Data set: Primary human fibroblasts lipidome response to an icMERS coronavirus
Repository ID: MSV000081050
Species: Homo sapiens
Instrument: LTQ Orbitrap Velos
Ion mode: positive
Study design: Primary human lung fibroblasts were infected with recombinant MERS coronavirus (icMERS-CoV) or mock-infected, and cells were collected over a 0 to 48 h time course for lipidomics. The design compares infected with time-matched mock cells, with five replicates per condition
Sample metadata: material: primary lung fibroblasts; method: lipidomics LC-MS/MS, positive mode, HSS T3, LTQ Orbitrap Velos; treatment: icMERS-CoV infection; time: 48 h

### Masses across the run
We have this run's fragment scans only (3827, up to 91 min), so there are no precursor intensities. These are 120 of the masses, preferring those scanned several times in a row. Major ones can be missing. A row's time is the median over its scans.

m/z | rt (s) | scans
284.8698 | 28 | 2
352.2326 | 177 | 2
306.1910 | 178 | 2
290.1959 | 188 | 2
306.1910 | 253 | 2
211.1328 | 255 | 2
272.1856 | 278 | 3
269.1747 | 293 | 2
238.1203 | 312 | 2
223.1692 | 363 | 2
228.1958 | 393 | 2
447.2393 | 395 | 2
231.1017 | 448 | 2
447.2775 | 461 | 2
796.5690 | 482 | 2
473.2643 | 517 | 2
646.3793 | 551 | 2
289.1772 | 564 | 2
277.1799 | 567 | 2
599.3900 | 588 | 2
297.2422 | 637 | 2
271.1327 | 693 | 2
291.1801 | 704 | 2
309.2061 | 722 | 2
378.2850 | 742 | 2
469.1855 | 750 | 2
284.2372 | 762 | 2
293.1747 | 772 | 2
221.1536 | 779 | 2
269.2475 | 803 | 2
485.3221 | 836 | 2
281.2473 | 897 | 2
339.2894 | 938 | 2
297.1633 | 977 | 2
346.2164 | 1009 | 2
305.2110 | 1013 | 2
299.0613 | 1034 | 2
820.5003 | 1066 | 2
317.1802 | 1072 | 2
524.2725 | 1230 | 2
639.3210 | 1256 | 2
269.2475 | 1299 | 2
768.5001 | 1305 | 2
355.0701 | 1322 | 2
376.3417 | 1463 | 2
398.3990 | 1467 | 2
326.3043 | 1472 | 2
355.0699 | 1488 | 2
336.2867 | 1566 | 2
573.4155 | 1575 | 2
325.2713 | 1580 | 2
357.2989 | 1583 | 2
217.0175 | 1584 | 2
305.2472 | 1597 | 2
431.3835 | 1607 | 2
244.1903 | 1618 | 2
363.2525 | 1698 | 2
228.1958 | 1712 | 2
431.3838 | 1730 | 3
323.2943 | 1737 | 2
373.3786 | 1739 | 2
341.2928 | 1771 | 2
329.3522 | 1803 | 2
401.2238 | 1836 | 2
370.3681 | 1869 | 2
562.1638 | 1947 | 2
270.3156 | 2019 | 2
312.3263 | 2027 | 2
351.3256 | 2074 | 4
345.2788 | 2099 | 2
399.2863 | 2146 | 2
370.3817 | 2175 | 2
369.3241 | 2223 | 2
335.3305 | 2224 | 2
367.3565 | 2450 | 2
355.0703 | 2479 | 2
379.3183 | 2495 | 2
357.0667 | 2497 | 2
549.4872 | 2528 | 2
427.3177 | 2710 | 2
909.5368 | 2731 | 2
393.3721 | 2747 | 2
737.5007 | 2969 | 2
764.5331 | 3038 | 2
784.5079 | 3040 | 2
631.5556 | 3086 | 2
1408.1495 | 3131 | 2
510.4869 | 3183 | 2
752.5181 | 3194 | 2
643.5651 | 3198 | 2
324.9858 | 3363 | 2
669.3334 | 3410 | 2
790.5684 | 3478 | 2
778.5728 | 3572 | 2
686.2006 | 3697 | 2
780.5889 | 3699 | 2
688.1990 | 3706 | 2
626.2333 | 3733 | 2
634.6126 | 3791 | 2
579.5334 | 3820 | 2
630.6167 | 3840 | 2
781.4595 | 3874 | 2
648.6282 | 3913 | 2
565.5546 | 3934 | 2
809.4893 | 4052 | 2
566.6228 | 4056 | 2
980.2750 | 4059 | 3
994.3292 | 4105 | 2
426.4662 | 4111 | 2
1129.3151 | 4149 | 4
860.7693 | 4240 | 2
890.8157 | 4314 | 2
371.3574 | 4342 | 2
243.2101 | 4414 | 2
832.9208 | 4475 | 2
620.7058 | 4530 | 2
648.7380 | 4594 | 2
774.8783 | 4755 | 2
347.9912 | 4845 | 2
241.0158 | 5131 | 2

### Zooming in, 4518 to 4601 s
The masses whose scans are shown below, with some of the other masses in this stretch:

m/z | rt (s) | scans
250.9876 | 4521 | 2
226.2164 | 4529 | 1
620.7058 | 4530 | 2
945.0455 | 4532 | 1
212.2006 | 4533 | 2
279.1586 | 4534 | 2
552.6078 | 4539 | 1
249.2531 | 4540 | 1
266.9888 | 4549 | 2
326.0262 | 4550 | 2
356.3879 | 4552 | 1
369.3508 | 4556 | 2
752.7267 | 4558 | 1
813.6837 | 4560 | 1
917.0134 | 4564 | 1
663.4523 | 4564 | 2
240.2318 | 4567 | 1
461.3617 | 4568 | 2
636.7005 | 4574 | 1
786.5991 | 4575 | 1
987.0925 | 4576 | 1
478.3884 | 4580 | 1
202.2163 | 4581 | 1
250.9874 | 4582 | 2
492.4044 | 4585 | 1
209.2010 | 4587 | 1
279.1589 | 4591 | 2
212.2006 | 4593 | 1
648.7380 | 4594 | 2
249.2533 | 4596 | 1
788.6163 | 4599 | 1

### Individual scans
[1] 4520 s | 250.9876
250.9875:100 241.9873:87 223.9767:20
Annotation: Likely inorganic or metal-containing ion.

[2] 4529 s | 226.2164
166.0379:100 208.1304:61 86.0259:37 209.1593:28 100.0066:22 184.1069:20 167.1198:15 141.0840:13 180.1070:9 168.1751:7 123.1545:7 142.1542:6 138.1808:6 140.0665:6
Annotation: The ion is C14H28NO+. This scan alone may not settle the call. Some main peaks are unassigned, so the spectrum may be mixed.

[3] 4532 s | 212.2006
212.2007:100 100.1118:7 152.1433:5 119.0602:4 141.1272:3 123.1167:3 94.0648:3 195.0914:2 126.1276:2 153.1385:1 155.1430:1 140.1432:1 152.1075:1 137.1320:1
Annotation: Ion C13H26NO+, likely [M+H]+ of C13H25NO; structure open.
Assigned peaks:
94.0648: C6H8N+
100.1118: C6H14N+ (loss of C7H12O)
123.1167: C9H15+ (loss of C4H11NO)
126.1276: C8H16N+ (loss of C5H10O)
137.1320: C10H17+ (loss of C3H9NO)
140.1432: C9H18N+ (loss of C4H8O)
141.1272: C9H17O+ (loss of C4H9N)
152.1433: C10H18N+ (loss of C3H8O)
155.1430: C10H19O+ (loss of C3H7N)
212.2007: C13H26NO+ (precursor)

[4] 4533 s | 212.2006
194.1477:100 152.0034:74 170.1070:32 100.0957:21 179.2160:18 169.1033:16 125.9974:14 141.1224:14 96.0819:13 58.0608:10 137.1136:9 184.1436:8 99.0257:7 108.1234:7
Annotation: Tentative composition C13H26NO+. Some main peaks are unassigned, so the spectrum may be mixed.

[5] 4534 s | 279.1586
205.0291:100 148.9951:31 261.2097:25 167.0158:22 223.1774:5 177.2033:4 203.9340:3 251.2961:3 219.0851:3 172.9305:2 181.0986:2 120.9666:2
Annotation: The ion is C16H23O4+. This scan alone may not settle the call. Some main peaks are unassigned, so the spectrum may be mixed.

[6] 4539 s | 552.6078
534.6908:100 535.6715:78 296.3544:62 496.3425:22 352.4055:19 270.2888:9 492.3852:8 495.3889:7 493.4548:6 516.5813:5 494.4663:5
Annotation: Likely inorganic or metal-containing ion.

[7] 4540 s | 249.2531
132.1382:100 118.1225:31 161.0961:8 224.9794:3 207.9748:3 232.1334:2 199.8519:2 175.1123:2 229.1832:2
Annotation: By mass alone: 132.1382 C7H18NO+, 118.1225 C6H16NO+. Formula: undetermined. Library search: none.

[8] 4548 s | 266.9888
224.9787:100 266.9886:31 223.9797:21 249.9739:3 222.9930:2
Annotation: Likely inorganic or metal-containing ion.

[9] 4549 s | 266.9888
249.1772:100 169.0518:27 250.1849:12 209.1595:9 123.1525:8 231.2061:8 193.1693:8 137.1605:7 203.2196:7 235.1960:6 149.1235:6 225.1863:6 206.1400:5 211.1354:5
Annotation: Likely inorganic or metal-containing ion. This scan alone may not settle the call.

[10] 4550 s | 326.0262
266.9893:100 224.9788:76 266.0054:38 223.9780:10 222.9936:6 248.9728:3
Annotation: Neutral losses: C2H4O2 to 266.0054. Candidate ion formulas, none certain: C12H12N3O4S2+ 0.90. Top candidate: [M+H]+ of C12H11N3O4S2. Assuming C12H12N3O4S2+: peaks explained: 266.9893 C10H7N2O3S2+, 266.0054 C10H8N3O2S2+, 224.9788 C8H5N2O2S2+, 223.9780 C4H6N3O4S2+. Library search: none.

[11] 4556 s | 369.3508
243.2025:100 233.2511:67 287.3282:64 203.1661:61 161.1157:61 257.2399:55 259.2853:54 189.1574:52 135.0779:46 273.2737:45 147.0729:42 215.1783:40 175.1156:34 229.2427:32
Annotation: The ion is C27H45+. This scan alone may not settle the call. Some main peaks are unassigned, so the spectrum may be mixed.

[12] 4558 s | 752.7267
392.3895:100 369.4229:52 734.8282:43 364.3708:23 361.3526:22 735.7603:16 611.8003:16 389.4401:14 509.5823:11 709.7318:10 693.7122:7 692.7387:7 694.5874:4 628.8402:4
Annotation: Tentative composition C51H94NO2+. Some main peaks are unassigned, so the spectrum may be mixed.

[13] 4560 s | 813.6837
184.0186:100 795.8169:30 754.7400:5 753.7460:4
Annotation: Tentative composition C47H94N2O6P+. This scan alone may not settle the call.

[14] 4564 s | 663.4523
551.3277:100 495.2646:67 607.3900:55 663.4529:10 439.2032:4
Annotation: Likely Tris(2,4-di-tert-butylphenyl)phosphate, CC(C)(C)c1ccc(OP(=O)(Oc2ccc(C(C)(C)C)cc2C(C)(C)C)Oc2ccc(C(C)(C)C)cc2C(C)(C)C)c(C(C)(C)C)c1 (C42H63O4P, [M+H]+). Likely class: Organic phosphoric acids and derivatives.
Candidates for C42H63O4P [M+H]+, with the chance of each:
Tris(2,4-di-tert-butylphenyl)phosphate, CC(C)(C)c1ccc(OP(=O)(Oc2ccc(C(C)(C)C)cc2C(C)(C)C)Oc2ccc(C(C)(C)C)cc2C(C)(C)C)c(C(C)(C)C)c1: 0.80
tris(3,5-ditert-butylphenyl) phosphate, CC(C)(C)c1cc(OP(=O)(Oc2cc(C(C)(C)C)cc(C(C)(C)C)c2)Oc2cc(C(C)(C)C)cc(C(C)(C)C)c2)cc(C(C)(C)C)c1: 0.04
something else: 0.16
Assigned peaks:
439.2032: C26H32O4P+
495.2646: C30H40O4P+ (loss of C12H24)
551.3277: C34H48O4P+ (loss of C8H16)
607.3900: C38H56O4P+ (loss of C4H8)
663.4529: C42H64O4P+ (precursor)

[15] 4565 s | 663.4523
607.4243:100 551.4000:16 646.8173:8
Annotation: Likely Tris(2,4-di-tert-butylphenyl)phosphate, CC(C)(C)c1ccc(OP(=O)(Oc2ccc(C(C)(C)C)cc2C(C)(C)C)Oc2ccc(C(C)(C)C)cc2C(C)(C)C)c(C(C)(C)C)c1 (C42H63O4P, [M+H]+). This scan alone may not settle the call.
Candidates for C42H63O4P [M+H]+, with the chance of each:
Tris(2,4-di-tert-butylphenyl)phosphate, CC(C)(C)c1ccc(OP(=O)(Oc2ccc(C(C)(C)C)cc2C(C)(C)C)Oc2ccc(C(C)(C)C)cc2C(C)(C)C)c(C(C)(C)C)c1: 0.74
tris(3,5-ditert-butylphenyl) phosphate, CC(C)(C)c1cc(OP(=O)(Oc2cc(C(C)(C)C)cc(C(C)(C)C)c2)Oc2cc(C(C)(C)C)cc(C(C)(C)C)c2)cc(C(C)(C)C)c1: 0.04
something else: 0.22
Assigned peaks:
607.4243: C39H60O3P+ (loss of C3H4O)

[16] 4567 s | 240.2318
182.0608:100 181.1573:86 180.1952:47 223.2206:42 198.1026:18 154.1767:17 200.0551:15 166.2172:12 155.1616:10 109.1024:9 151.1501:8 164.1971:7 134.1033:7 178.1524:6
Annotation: Tentative composition C15H30NO+. This scan alone may not settle the call. Some main peaks are unassigned, so the spectrum may be mixed.

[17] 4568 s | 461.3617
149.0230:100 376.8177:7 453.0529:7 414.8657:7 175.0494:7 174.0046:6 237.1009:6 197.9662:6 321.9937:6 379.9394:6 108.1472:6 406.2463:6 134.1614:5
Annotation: Tentative composition C29H49O4+. Likely class: Benzene and substituted derivatives.
Candidates for C29H48O4 [M+H]+, with the chance of each:
1-O-decyl 2-O-undecyl benzene-1,2-dicarboxylate, CCCCCCCCCCCOC(=O)c1ccccc1C(=O)OCCCCCCCCCC: 0.16
1-O-decyl 2-O-(9-methyldecyl) benzene-1,2-dicarboxylate, CCCCCCCCCCOC(=O)c1ccccc1C(=O)OCCCCCCCCC(C)C: 0.05
1-O-hexadecyl 2-O-(3-methylbutyl) benzene-1,2-dicarboxylate, CCCCCCCCCCCCCCCCOC(=O)c1ccccc1C(=O)OCCC(C)C: 0.04
2-O-(8-methylnonyl) 1-O-undecyl benzene-1,2-dicarboxylate, CCCCCCCCCCCOC(=O)c1ccccc1C(=O)OCCCCCCCC(C)C: 0.03
2-O-hexan-3-yl 1-O-pentadecyl benzene-1,2-dicarboxylate, CCCCCCCCCCCCCCCOC(=O)c1ccccc1C(=O)OC(CC)CCC: 0.03
something else: 0.69
Assigned peaks:
149.0230: C8H5O3+

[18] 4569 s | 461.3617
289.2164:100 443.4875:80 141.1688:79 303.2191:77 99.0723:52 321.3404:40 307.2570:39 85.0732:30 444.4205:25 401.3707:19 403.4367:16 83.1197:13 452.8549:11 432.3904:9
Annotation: Tentative composition C29H49O4+. Some main peaks are unassigned, so the spectrum may be mixed.

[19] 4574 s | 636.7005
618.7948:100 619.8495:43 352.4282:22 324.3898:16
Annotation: Tentative composition C43H90NO+.

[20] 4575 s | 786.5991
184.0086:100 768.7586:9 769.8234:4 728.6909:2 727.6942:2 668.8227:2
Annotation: Tentative composition C44H85NO8P+.

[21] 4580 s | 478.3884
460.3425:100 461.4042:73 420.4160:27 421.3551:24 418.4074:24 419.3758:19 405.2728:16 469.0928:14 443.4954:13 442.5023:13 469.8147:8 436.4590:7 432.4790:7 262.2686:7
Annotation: The ion is C29H52NO4+. This scan alone may not settle the call. Some main peaks are unassigned, so the spectrum may be mixed.

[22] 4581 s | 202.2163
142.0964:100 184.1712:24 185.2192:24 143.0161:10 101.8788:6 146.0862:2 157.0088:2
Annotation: Tentative composition C12H28NO+. Some main peaks are unassigned, so the spectrum may be mixed.

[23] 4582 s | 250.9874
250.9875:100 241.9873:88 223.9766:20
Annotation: Likely inorganic or metal-containing ion.

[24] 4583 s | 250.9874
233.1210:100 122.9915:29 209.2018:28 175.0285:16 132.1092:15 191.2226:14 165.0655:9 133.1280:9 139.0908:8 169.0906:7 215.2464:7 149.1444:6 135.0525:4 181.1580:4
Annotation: Likely inorganic or metal-containing ion. This scan alone may not settle the call.

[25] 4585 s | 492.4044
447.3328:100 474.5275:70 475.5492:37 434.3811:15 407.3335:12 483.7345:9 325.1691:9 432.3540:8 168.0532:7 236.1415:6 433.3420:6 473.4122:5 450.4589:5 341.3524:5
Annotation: Tentative composition C30H54NO4+.

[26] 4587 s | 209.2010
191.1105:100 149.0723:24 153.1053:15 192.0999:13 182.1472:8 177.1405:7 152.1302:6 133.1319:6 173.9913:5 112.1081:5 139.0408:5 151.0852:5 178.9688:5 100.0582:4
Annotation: The ion is C13H25N2+. This scan alone may not settle the call. Some main peaks are unassigned, so the spectrum may be mixed.

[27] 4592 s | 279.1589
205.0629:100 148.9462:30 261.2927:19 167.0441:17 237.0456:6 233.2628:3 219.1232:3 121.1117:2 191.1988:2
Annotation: The ion is C16H23O4+. This scan alone may not settle the call. Some main peaks are unassigned, so the spectrum may be mixed.

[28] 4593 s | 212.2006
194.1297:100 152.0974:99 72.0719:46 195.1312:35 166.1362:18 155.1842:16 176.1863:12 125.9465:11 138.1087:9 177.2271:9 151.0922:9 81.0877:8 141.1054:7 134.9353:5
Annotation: Tentative composition C13H26NO+. Some main peaks are unassigned, so the spectrum may be mixed.

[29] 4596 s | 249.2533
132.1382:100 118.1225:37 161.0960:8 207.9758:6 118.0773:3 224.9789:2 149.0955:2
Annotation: By mass alone: 132.1382 C7H18NO+, 118.1225 C6H16NO+. Formula: undetermined. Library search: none.

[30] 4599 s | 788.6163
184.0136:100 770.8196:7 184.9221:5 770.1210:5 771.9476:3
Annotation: Tentative composition C44H87NO8P+. This scan alone may not settle the call.

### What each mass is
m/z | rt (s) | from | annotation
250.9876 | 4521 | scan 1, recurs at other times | probably an inorganic or metal-containing ion (perhaps background, or a peak's tail)
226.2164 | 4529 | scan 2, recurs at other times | probably C14H28NO+ (the spectrum may be mixed) (perhaps background, or a peak's tail)
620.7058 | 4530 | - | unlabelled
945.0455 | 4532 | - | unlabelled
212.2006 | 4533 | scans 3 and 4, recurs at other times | probably C13H25NO [M+H]+ (perhaps background, or a peak's tail)
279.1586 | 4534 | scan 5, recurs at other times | probably C16H23O4+ (the spectrum may be mixed) (perhaps background, or a peak's tail)
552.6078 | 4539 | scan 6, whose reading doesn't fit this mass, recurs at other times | unlabelled (perhaps background, or a peak's tail)
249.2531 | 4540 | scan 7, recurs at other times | unlabelled (perhaps background, or a peak's tail)
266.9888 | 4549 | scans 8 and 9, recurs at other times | probably an inorganic or metal-containing ion (perhaps background, or a peak's tail)
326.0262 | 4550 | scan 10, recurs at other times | unlabelled (perhaps background, or a peak's tail)
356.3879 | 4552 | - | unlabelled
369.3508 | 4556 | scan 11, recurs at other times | probably C27H45+ (the spectrum may be mixed) (perhaps background, or a peak's tail)
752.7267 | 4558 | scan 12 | tentatively C51H94NO2+ (the spectrum may be mixed)
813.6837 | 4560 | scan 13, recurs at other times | tentatively C47H94N2O6P+ (perhaps background, or a peak's tail)
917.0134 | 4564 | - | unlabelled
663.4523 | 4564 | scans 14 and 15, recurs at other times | likely Tris(2,4-di-tert-butylphenyl)phosphate, C42H63O4P [M+H]+, usually a lab contaminant (perhaps background, or a peak's tail)
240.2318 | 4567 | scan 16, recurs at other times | tentatively C15H30NO+ (the spectrum may be mixed) (perhaps background, or a peak's tail)
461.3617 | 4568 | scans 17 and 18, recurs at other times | tentatively C29H49O4+ (perhaps background, or a peak's tail)
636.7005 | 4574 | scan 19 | tentatively C43H90NO+
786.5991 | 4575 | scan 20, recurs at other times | tentatively C44H85NO8P+ (perhaps background, or a peak's tail)
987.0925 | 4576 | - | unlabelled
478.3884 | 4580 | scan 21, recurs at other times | probably C29H52NO4+ (the spectrum may be mixed) (perhaps background, or a peak's tail)
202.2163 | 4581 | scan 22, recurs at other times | tentatively C12H28NO+ (the spectrum may be mixed) (perhaps background, or a peak's tail)
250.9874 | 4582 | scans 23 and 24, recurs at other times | probably an inorganic or metal-containing ion (perhaps background, or a peak's tail)
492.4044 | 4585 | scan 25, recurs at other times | tentatively C30H54NO4+ (perhaps background, or a peak's tail)
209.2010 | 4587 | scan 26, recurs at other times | probably C13H25N2+ (the spectrum may be mixed) (perhaps background, or a peak's tail)
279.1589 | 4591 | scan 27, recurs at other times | probably C16H23O4+ (the spectrum may be mixed) (perhaps background, or a peak's tail)
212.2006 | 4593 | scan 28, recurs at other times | tentatively C13H26NO+ (the spectrum may be mixed) (perhaps background, or a peak's tail)
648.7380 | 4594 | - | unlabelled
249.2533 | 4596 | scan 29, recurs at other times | unlabelled (perhaps background, or a peak's tail)
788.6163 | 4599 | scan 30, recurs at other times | tentatively C44H87NO8P+ (perhaps background, or a peak's tail)